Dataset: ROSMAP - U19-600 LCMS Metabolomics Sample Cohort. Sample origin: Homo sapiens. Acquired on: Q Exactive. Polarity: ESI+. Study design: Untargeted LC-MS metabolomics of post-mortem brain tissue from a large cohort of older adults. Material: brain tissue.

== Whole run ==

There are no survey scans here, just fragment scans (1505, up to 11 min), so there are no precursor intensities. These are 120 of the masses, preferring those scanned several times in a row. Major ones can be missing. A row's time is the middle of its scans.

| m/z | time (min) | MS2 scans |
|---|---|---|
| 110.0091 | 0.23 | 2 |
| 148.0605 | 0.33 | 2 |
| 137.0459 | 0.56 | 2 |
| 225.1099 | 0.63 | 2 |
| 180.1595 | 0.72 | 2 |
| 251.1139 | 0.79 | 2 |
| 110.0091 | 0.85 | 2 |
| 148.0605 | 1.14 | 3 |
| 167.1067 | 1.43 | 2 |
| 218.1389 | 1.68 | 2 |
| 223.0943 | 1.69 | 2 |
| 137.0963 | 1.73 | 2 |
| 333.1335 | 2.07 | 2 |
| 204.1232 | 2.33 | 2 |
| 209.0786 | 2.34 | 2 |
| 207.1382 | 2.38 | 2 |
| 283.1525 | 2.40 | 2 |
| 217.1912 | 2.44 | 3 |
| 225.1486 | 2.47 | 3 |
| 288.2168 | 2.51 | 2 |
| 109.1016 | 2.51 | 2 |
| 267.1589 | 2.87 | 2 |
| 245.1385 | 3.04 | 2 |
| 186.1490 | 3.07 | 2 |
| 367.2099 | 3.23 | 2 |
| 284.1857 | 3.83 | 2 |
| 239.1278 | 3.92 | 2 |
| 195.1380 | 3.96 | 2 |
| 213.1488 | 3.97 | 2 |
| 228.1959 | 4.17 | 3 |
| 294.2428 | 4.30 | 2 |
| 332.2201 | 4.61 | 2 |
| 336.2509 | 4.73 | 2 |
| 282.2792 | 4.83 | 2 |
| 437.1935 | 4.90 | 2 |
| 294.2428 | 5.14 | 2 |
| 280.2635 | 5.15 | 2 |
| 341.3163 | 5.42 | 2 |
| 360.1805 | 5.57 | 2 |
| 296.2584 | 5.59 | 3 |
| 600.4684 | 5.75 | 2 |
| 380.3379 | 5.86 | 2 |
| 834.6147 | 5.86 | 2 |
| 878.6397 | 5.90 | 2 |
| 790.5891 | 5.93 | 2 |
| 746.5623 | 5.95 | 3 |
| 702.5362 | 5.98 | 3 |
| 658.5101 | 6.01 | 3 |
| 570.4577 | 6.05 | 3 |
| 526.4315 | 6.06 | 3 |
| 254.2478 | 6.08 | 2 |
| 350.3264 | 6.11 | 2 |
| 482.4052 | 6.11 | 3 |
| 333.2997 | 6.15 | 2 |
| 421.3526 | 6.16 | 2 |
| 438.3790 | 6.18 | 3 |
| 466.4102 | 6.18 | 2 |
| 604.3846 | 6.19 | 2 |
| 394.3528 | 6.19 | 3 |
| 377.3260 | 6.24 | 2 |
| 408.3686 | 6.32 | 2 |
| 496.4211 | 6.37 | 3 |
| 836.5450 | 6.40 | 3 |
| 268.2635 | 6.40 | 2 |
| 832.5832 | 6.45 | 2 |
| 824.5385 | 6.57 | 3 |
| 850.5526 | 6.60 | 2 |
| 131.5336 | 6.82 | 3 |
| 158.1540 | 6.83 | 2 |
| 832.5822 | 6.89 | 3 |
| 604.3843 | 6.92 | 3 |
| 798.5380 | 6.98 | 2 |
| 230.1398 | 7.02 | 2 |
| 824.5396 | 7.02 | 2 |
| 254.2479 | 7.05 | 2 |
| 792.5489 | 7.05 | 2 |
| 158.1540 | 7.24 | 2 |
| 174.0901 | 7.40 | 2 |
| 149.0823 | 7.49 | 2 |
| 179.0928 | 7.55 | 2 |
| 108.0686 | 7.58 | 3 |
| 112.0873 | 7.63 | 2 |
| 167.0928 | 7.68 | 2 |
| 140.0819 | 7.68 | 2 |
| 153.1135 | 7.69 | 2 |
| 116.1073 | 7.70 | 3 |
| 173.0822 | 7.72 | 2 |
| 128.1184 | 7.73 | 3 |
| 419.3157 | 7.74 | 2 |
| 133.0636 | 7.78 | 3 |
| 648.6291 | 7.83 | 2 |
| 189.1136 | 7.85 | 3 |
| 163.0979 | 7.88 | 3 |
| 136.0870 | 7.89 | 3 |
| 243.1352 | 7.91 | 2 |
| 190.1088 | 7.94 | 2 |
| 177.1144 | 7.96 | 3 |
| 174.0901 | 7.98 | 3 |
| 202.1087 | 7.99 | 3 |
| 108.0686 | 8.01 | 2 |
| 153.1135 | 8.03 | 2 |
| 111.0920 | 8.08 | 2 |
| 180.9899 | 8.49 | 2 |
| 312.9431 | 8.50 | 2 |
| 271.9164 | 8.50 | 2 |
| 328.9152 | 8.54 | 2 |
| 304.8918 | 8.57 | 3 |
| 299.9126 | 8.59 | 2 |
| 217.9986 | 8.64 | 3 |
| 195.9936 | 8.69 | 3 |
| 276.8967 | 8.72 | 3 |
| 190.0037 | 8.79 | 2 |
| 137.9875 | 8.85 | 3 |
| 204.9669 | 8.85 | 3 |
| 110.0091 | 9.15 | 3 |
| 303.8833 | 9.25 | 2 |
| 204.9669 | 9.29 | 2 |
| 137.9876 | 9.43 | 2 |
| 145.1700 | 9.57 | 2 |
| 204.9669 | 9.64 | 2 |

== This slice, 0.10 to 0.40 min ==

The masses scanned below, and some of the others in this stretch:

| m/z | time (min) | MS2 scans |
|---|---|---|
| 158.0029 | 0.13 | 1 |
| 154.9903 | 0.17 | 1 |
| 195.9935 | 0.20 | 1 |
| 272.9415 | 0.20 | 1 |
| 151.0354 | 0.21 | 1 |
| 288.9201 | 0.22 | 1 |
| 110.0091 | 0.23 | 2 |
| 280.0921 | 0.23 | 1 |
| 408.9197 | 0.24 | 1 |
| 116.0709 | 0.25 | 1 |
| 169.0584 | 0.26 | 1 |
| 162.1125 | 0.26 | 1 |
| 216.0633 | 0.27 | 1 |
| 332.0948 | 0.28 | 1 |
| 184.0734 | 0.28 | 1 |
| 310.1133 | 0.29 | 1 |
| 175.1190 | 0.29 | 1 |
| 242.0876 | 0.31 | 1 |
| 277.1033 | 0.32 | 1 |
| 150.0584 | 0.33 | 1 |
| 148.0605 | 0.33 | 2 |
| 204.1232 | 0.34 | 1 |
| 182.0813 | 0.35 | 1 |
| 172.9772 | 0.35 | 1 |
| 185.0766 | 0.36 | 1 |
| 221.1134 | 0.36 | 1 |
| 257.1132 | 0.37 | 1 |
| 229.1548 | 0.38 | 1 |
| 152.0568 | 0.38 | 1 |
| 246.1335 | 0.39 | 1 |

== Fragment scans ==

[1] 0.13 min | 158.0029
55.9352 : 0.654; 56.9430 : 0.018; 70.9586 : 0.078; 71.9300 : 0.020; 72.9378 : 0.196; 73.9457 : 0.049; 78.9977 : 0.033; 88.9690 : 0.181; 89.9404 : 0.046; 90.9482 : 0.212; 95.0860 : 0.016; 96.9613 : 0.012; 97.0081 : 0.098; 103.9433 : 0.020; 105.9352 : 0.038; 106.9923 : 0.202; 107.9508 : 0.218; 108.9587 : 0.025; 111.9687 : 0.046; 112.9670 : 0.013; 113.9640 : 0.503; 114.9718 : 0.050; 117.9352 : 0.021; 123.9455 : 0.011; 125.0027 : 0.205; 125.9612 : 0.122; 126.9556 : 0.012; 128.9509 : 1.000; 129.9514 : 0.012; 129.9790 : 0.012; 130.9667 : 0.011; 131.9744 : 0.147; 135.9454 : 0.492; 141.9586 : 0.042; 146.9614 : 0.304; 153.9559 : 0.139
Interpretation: Likely inorganic or metal-containing ion. (p = 0.80)

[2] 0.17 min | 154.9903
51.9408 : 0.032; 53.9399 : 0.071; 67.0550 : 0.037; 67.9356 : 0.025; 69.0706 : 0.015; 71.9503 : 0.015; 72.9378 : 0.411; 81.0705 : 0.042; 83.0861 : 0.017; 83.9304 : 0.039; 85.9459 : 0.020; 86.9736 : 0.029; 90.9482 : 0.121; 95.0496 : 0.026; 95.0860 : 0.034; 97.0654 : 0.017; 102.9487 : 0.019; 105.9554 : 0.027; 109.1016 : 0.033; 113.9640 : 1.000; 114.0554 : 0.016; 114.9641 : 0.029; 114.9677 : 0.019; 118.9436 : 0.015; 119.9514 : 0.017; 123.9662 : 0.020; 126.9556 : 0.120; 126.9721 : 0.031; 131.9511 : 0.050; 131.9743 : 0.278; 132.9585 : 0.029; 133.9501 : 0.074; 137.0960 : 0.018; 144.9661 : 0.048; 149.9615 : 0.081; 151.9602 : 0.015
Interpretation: Likely inorganic or metal-containing ion. (p = 0.80)

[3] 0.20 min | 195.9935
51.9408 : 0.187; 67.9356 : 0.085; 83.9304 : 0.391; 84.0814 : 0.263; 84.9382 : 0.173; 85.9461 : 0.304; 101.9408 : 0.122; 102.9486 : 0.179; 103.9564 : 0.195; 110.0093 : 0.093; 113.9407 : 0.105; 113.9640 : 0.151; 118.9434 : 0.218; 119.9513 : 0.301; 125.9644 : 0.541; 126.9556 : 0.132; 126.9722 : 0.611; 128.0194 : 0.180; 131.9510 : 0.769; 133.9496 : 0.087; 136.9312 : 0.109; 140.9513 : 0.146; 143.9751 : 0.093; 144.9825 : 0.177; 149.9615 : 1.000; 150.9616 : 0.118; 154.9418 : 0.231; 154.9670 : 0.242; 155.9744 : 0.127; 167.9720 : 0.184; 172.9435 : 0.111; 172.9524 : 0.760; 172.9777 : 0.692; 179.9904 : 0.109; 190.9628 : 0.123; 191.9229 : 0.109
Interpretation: Likely inorganic or metal-containing ion. (p = 0.80)

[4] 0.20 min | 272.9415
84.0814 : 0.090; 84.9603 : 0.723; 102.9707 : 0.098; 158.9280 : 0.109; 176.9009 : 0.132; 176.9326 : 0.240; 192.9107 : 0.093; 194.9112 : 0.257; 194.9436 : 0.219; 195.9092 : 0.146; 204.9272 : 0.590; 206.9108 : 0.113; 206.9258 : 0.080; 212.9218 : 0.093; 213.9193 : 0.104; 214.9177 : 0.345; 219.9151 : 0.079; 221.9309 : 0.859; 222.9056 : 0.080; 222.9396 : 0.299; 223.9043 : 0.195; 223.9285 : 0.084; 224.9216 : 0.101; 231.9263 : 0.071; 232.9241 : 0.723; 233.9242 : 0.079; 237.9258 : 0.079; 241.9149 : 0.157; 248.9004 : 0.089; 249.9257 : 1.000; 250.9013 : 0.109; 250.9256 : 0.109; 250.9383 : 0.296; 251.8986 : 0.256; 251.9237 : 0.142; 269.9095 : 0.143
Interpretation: Likely inorganic or metal-containing ion. (p = 0.80)

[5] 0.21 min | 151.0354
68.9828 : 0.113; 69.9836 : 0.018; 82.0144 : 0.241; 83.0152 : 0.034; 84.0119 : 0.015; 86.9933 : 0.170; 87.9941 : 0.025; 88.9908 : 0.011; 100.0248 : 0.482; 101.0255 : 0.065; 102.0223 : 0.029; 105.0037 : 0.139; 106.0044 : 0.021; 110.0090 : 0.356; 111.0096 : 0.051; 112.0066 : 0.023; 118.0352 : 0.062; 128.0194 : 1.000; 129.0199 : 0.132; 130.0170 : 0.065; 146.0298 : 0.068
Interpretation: Likely magnesium adduct ion: MgC5H7N2O2+. (p = 0.79)

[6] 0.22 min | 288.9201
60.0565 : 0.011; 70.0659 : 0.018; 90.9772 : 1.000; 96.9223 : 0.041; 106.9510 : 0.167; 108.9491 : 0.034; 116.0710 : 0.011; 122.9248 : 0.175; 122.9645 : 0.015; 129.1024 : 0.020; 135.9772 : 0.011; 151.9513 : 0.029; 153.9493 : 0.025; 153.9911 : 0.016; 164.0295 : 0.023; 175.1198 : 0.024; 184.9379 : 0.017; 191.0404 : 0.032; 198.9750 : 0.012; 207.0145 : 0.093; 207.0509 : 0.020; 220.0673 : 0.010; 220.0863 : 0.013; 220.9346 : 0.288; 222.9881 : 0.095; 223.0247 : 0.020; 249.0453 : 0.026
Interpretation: Likely inorganic or metal-containing ion. (p = 0.80)

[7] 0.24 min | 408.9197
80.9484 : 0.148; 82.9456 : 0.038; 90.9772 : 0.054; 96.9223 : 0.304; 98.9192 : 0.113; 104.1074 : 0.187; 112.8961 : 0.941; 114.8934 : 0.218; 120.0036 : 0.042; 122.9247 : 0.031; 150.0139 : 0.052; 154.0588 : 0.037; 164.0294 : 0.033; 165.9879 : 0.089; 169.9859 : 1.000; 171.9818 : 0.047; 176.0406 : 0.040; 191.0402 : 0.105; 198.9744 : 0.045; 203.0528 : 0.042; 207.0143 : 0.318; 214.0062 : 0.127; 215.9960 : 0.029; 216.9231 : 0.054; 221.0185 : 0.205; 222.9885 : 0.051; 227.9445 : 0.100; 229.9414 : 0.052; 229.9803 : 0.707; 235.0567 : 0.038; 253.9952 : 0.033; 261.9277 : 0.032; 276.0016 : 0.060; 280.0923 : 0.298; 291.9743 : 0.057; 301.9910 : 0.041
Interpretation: Likely inorganic or metal-containing ion. (p = 0.80)

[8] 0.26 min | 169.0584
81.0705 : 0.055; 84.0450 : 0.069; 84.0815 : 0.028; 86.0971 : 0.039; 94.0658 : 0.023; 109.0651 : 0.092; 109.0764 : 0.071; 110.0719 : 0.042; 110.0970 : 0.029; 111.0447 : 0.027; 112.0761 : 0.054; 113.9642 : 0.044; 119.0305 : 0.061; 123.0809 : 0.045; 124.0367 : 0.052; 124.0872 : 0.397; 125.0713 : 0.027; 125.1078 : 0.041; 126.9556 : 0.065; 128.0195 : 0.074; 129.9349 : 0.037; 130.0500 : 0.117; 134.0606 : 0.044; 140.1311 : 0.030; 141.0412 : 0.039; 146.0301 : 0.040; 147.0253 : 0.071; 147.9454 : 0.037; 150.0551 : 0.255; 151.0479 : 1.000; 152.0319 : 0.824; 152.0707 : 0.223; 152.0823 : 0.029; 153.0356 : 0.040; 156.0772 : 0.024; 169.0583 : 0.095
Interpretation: [M+Na]+ of C5H10N2O3; best candidate, uncertain: Glutamine, NC(=O)CCC(N)C(=O)O. (p = 0.58).
Candidates for C5H10N2O3 [M+Na]+, with the chance of each: Glutamine, NC(=O)CCC(N)C(=O)O (58%) | not listed (42%)
Fragment ions: 84.0450 C4H6NO+ (loss of CH4NNaO2) | 124.0367 C4H7NNaO2+ (loss of CH3NO) | 130.0500 C5H8NO3+ (loss of H2NNa) | 151.0479 C5H8N2NaO2+ (loss of H2O) | 152.0319 C5H7NNaO3+ (loss of NH3) | 169.0583 C5H10N2NaO3+ precursor

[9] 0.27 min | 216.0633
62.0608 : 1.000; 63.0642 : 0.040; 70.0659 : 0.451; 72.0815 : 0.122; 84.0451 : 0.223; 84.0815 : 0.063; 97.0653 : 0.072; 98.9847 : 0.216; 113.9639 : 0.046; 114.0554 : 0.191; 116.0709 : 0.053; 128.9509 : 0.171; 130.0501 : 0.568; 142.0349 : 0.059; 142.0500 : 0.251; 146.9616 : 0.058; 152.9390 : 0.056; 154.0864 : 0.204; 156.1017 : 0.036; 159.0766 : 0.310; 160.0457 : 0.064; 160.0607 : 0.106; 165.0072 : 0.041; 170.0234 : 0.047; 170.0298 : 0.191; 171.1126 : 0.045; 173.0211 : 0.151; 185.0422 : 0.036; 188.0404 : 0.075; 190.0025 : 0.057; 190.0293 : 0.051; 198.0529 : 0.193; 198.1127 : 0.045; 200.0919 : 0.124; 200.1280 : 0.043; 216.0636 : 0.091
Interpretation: [M+H]+ of C5H14NO6P, probably glycerol-3-phosphoethanolamine, NCCOP(=O)(O)OCC(O)CO. (p = 0.87).
Candidates for C5H14NO6P [M+H]+, with the chance of each: glycerol-3-phosphoethanolamine, NCCOP(=O)(O)OCC(O)CO (87%) | not listed (13%)
Fragment ions: 62.0608 C2H8NO+ | 70.0659 C4H8N+ | 72.0815 C4H10N+ | 84.0451 C4H6NO+ | 84.0815 C5H10N+ | 98.9847 H4O4P+ | 114.0554 C5H8NO2+ | 116.0709 C5H10NO2+ | 130.0501 C5H8NO3+ | 173.0211 C3H10O6P+ (loss of C2H5N) | 198.0529 C5H13NO5P+ (loss of H2O) | 216.0636 C5H15NO6P+ precursor

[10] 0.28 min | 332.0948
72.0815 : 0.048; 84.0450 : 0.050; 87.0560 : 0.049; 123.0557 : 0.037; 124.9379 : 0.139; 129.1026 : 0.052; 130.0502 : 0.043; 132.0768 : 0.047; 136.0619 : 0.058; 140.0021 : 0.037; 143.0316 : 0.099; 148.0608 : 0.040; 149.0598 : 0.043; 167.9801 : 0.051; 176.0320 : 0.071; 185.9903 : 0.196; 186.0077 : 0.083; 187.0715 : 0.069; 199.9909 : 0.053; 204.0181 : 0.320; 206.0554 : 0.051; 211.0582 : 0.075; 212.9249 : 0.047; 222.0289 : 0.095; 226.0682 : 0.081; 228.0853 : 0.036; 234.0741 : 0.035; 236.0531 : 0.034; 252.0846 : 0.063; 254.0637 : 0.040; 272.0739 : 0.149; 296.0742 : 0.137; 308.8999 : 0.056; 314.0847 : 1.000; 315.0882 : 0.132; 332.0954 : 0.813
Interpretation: Likely N-acetylneuraminate, CC(=O)NC1C(O)CC(O)(C(=O)O)OC1C(O)C(O)CO or a close isomer (C11H19NO9, [M+Na]+). (p = 0.74).
Candidates for C11H19NO9 [M+Na]+, with the chance of each: N-acetylneuraminate, CC(=O)NC1C(O)CC(O)(C(=O)O)OC1C(O)C(O)CO (35%) | CC(=O)NC(O)(CC(=O)C(=O)O)CC(O)C(O)C(O)CO (6%) | CC(=O)NC1CC(O)(C(=O)O)OC(C(O)C(O)CO)C1O (6%) | CC(=O)N(O)C1C(O)CC(O)(C(=O)O)OC1CC(O)CO (6%) | not listed (47%)
Fragment ions: 72.0815 C4H10N+ | 84.0450 C4H6NO+ | 130.0502 C5H8NO3+ | 143.0316 C4H8NaO4+ | 148.0608 C5H10NO4+ | 149.0598 C9H9O2+ | 211.0582 C8H12NaO5+ | 226.0682 C8H13NNaO5+ | 252.0846 C10H15NNaO5+ (loss of CH4O4) | 254.0637 C9H13NNaO6+ (loss of C2H6O3) | 272.0739 C9H15NNaO7+ (loss of C2H4O2) | 314.0847 C11H17NNaO8+ (loss of H2O) | 332.0954 C11H19NNaO9+ precursor

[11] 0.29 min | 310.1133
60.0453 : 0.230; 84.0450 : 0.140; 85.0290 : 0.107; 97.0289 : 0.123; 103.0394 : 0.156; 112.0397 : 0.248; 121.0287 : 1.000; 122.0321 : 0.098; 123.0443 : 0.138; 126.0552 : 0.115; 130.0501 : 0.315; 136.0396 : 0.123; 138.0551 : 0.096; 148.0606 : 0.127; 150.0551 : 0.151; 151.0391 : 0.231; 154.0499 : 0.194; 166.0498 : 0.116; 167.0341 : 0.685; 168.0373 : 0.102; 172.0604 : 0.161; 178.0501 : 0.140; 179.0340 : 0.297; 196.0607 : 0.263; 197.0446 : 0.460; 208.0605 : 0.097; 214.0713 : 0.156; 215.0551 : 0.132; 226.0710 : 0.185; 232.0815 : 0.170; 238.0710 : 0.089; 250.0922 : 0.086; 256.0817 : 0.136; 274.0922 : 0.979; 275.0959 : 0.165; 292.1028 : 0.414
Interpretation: Appears at about the same time as scan 10, and together they fit one molecule, C11H19NO9, as [M+Na]+ there and [M+H]+ here. Level 2: N-acetylneuraminate | C11H19NO9 | [M+H]+ | CC(O)=NC1C(O)CC(O)(C(=O)O)OC1C(O)C(O)CO Ambiguous: Aceneuramic acid (CC(=O)NC(C(O)CC(=O)C(=O)O)C(O)C(O)C(O)CO) fits too.
Fragment ions: 60.0453 C2H6NO+ | 84.0450 C4H6NO+ | 85.0290 C4H5O2+ | 103.0394 C4H7O3+ | 112.0397 C5H6NO2+ | 121.0287 C7H5O2+ | 123.0443 C7H7O2+ | 126.0552 C6H8NO2+ | 130.0501 C5H8NO3+ | 136.0396 C7H6NO2+ | 138.0551 C7H8NO2+ | 150.0551 C8H8NO2+ | 151.0391 C8H7O3+ | 154.0499 C7H8NO3+ | 166.0498 C8H8NO3+ | 167.0341 C8H7O4+ | 172.0604 C7H10NO4+ | 178.0501 C9H8NO3+ | 179.0340 C9H7O4+ | 196.0607 C9H10NO4+ | 197.0446 C9H9O5+ | 208.0605 C10H10NO4+ | 214.0713 C9H12NO5+ | 215.0551 C9H11O6+ | 226.0710 C10H12NO5+ | 232.0815 C9H14NO6+ (loss of C2H6O3) | 238.0710 C11H12NO5+ | 250.0922 C9H16NO7+ (loss of C2H4O2) | 256.0817 C11H14NO6+ (loss of 3 H2O) | 274.0922 C11H16NO7+ (loss of 2 H2O) | 292.1028 C11H18NO8+ (loss of H2O)

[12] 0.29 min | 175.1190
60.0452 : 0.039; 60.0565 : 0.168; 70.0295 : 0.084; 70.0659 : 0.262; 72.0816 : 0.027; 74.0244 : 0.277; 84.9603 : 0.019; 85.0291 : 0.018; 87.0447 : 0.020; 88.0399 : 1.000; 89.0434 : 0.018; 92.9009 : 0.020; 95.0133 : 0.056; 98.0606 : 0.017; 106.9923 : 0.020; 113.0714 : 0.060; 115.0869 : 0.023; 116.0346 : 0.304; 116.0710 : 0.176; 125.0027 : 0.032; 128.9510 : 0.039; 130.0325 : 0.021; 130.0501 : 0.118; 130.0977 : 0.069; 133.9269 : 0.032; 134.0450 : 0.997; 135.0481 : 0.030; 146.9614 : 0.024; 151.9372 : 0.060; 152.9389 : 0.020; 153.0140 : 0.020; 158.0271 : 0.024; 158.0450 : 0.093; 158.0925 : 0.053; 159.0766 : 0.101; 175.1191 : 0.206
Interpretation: [M+H]+ of C6H14N4O2, probably Arginine, NC(N)=NCCCC(N)C(=O)O. (p = 0.76). Likely class: Carboxylic acids and derivatives.
Candidates for C6H14N4O2 [M+H]+, with the chance of each: Arginine, NC(N)=NCCCC(N)C(=O)O (76%) | not listed (24%)
Fragment ions: 70.0295 C3H4NO+ | 70.0659 C4H8N+ | 74.0244 C2H4NO2+ | 88.0399 C3H6NO2+ (loss of C3H9N3) | 113.0714 C5H9N2O+ (loss of CH6N2O) | 116.0710 C5H10NO2+ (*CCCC(N)C(=O)O) | 130.0977 C5H12N3O+ (loss of CH3NO) | 158.0925 C6H12N3O2+ (loss of NH3) | 175.1191 C6H15N4O2+ precursor

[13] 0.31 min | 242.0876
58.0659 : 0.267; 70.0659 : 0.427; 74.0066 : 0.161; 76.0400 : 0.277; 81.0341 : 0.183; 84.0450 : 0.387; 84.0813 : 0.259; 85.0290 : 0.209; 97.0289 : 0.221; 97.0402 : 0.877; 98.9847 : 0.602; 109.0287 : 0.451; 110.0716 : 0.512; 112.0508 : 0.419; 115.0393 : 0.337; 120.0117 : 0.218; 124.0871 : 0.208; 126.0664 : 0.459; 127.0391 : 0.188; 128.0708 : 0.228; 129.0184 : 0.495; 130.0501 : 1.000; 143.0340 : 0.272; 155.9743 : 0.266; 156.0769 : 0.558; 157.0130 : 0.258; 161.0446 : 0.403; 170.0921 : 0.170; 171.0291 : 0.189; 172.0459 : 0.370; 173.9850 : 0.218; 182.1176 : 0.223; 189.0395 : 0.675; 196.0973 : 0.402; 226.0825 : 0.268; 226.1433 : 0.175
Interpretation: By mass alone: 156.0769 C6H10N3O2+, 126.0664 C5H8N3O+, 112.0508 C4H6N3O+, 110.0716 C5H8N3+, 97.0402 C4H5N2O+.

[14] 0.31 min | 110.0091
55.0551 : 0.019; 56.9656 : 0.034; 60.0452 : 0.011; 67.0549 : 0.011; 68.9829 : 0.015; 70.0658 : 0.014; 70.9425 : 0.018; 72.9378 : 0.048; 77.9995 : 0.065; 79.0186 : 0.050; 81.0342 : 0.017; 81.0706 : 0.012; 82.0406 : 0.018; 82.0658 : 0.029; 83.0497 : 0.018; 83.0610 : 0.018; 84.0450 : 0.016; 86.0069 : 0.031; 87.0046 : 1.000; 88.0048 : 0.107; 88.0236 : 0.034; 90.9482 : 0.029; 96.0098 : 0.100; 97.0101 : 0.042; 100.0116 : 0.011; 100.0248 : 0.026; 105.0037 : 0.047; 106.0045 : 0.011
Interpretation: Likely magnesium adduct ion: MgC3H4NO2+. (p = 0.94)

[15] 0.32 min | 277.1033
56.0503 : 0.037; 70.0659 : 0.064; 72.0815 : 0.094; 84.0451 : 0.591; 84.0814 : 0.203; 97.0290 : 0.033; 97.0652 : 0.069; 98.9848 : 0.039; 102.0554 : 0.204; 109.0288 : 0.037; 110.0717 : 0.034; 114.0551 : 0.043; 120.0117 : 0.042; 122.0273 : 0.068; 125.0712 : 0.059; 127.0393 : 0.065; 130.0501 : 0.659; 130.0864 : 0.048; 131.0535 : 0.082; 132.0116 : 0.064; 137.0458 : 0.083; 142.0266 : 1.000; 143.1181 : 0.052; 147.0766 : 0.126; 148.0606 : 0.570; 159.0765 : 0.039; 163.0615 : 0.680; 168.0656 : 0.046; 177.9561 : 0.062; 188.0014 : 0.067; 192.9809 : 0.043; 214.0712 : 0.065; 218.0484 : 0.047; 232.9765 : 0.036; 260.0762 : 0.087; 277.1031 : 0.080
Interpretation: [M+H]+ of C10H16N2O7; best candidate, uncertain: .gamma.-Glutamyl-L-glutamic Acid, NC(CCC(=O)NC(CCC(=O)O)C(=O)O)C(=O)O. (p = 0.58).
Candidates for C10H16N2O7 [M+H]+, with the chance of each: .gamma.-Glutamyl-L-glutamic Acid, NC(CCC(=O)NC(CCC(=O)O)C(=O)O)C(=O)O (58%) | Glu-glu, NC(CCC(=O)O)C(=O)NC(CCC(=O)O)C(=O)O (11%) | 2-[(4-amino-1-carboxy-4-oxobutyl)amino]pentanedioic acid, NC(=O)CCC(NC(CCC(=O)O)C(=O)O)C(=O)O (3%) | not listed (28%)
Fragment ions: 70.0659 C4H8N+ | 72.0815 C4H10N+ | 84.0451 C4H6NO+ | 84.0814 C5H10N+ | 97.0652 C6H9O+ | 102.0554 C4H8NO2+ | 114.0551 C5H8NO2+ | 125.0712 C6H9N2O+ | 127.0393 C6H7O3+ | 130.0501 C5H8NO3+ | 130.0864 C6H12NO2+ | 142.0266 C6H6O4+• | 143.1181 C7H15N2O+ | 147.0766 C5H11N2O3+ | 148.0606 C5H10NO4+ | 168.0656 C8H10NO3+ | 214.0712 C9H12NO5+ (loss of CH5NO2) | 260.0762 C10H14NO7+ (loss of NH3) | 277.1031 C10H17N2O7+ precursor

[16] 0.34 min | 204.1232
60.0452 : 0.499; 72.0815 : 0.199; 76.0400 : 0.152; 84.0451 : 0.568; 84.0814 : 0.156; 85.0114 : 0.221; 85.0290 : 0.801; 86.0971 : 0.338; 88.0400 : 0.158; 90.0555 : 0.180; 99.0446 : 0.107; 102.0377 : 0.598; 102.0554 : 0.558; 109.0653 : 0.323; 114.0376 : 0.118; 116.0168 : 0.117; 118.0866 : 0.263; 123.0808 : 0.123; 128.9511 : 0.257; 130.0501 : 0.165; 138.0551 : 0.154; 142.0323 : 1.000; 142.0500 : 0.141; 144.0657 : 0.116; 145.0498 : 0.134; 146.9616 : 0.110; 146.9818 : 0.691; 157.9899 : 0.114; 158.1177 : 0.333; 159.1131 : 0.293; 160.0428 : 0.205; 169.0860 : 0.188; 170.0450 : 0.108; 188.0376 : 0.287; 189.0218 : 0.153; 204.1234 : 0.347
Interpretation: The ion is C9H18NO4+. (p = 0.99).
Fragment ions: 60.0452 C2H6NO+ | 72.0815 C4H10N+ | 76.0400 C2H6NO2+ | 84.0451 C4H6NO+ | 84.0814 C5H10N+ | 85.0290 C4H5O2+ | 86.0971 C5H12N+ | 88.0400 C3H6NO2+ | 90.0555 C3H8NO2+ | 99.0446 C5H7O2+ | 102.0554 C4H8NO2+ | 109.0653 C7H9O+ | 118.0866 C5H12NO2+ (loss of C4H6O2) | 123.0808 C8H11O+ | 130.0501 C5H8NO3+ (loss of C4H10O) | 138.0551 C7H8NO2+ | 142.0500 C6H8NO3+ | 144.0657 C6H10NO3+ (loss of C3H8O) | 145.0498 C6H9O4+ (loss of C3H9N) | 158.1177 C8H16NO2+ (loss of CH2O2) | 169.0860 C9H13O3+ (loss of H2O + NH3) | 204.1234 C9H18NO4+ precursor

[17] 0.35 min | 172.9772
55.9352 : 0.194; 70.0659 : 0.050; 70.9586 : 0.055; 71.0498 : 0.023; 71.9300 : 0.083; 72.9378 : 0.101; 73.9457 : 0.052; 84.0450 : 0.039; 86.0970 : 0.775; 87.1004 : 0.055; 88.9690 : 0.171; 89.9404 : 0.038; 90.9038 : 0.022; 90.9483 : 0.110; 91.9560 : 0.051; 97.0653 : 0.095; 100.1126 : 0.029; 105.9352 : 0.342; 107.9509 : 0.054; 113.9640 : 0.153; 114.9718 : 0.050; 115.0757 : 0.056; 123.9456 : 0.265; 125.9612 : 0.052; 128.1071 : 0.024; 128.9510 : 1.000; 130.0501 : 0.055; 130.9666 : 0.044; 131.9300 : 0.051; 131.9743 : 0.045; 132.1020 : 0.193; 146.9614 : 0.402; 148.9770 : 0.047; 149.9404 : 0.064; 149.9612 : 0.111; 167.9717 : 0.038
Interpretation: Likely inorganic or metal-containing ion. (p = 0.80)

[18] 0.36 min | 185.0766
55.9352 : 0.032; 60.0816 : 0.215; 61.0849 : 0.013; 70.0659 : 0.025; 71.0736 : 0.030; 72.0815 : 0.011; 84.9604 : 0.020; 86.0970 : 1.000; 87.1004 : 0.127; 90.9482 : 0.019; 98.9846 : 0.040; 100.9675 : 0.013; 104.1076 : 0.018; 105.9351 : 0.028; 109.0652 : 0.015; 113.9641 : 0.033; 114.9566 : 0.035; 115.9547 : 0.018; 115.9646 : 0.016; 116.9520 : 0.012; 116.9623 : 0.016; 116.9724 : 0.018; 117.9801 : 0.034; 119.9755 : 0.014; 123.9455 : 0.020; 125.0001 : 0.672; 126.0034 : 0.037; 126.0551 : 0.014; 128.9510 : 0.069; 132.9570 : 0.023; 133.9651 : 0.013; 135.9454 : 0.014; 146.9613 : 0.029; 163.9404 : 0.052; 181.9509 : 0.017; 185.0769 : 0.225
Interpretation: The ion is C5H15NO4P+. (p = 0.98) Likely class: Organonitrogen compounds. What was isolated is the M+1 isotope of that ion.

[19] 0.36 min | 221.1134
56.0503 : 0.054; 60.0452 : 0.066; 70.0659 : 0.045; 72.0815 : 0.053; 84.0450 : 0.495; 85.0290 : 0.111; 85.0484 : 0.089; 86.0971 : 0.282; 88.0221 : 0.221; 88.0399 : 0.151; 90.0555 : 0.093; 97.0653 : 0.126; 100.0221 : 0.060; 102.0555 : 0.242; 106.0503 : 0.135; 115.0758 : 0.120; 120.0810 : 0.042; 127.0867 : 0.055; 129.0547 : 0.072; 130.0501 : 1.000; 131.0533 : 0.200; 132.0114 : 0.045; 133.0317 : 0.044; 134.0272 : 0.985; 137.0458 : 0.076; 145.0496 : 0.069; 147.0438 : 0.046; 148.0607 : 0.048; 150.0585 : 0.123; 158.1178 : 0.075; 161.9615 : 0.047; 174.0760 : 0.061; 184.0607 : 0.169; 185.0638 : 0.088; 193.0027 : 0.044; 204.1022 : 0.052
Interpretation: Ion formula probably C8H17N2O5+. (p = 0.70).
Candidates for C8H13NO5 [M+NH4]+, with the chance of each: 2-(propanoylamino)pentanedioic acid, CCC(=O)NC(CCC(=O)O)C(=O)O (19%) | 2-(butanoylamino)butanedioic acid, CCCC(=O)NC(CC(=O)O)C(=O)O (5%) | not listed (76%)
Fragment ions: 56.0503 C3H6N+ | 60.0452 C2H6NO+ | 70.0659 C4H8N+ | 72.0815 C4H10N+ | 84.0450 C4H6NO+ | 85.0290 C4H5O2+ | 86.0971 C5H12N+ | 88.0399 C3H6NO2+ | 90.0555 C3H8NO2+ | 97.0653 C6H9O+ | 102.0555 C4H8NO2+ | 106.0503 C3H8NO3+ | 115.0758 C6H11O2+ | 127.0867 C6H11N2O+ (loss of C2H6O4) | 129.0547 C6H9O3+ (loss of C2H8N2O2) | 130.0501 C5H8NO3+ (loss of C3H9NO2) | 145.0496 C6H9O4+ (loss of C2H8N2O) | 148.0607 C5H10NO4+ (loss of C3H7NO) | 174.0760 C7H12NO4+ (loss of CH5NO)

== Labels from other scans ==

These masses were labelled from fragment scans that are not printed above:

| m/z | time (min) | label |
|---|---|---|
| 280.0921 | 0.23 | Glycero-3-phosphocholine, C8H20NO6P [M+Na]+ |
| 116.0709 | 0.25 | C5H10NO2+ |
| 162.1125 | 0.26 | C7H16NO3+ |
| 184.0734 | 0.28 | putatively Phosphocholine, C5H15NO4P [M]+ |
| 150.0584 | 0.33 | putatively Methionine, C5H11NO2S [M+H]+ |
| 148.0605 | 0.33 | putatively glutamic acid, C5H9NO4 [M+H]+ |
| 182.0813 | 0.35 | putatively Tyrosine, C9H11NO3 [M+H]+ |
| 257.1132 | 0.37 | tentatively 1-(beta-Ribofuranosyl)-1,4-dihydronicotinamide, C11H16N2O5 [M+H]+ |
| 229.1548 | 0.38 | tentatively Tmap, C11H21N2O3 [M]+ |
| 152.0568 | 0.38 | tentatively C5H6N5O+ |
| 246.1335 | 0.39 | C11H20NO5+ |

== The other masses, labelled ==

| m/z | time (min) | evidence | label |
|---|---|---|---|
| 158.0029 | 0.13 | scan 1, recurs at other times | probably an inorganic or metal-containing ion (perhaps background, or a peak's tail) |
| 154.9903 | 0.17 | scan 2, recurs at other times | probably an inorganic or metal-containing ion (perhaps background, or a peak's tail) |
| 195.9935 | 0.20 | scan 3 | probably an inorganic or metal-containing ion |
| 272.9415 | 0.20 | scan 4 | probably an inorganic or metal-containing ion |
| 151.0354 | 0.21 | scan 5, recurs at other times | probably a magnesium adduct ion (perhaps background, or a peak's tail) |
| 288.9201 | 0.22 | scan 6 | probably an inorganic or metal-containing ion |
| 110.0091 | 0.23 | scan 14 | probably a magnesium adduct ion |
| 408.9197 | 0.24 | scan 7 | probably an inorganic or metal-containing ion |
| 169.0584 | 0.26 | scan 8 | tentatively Glutamine, C5H10N2O3 [M+Na]+ |
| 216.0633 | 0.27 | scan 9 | likely glycerol-3-phosphoethanolamine, C5H14NO6P [M+H]+ |
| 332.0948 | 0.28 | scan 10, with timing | probably [M+Na]+ of the molecule that gives 310.1133 (putatively N-acetylneuraminate or an isomer) |
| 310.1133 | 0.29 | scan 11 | putatively N-acetylneuraminate or an isomer, C11H19NO9 [M+H]+ |
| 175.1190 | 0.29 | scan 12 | likely Arginine, C6H14N4O2 [M+H]+ |
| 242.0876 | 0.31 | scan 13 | unlabelled |
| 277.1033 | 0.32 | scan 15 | tentatively .gamma.-Glutamyl-L-glutamic Acid, C10H16N2O7 [M+H]+ |
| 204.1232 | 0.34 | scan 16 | C9H18NO4+ |
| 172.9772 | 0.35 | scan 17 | probably an inorganic or metal-containing ion |
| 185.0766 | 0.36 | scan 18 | perhaps an isotope peak of C5H15NO4P+ |
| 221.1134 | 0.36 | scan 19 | tentatively C8H17N2O5+ |

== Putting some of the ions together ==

- At 0.29 min, 2 masses probably come from one molecule, putatively N-acetylneuraminate or an isomer (C11H19NO9): 310.1133 [M+H]+ and 332.0948 [M+Na]+.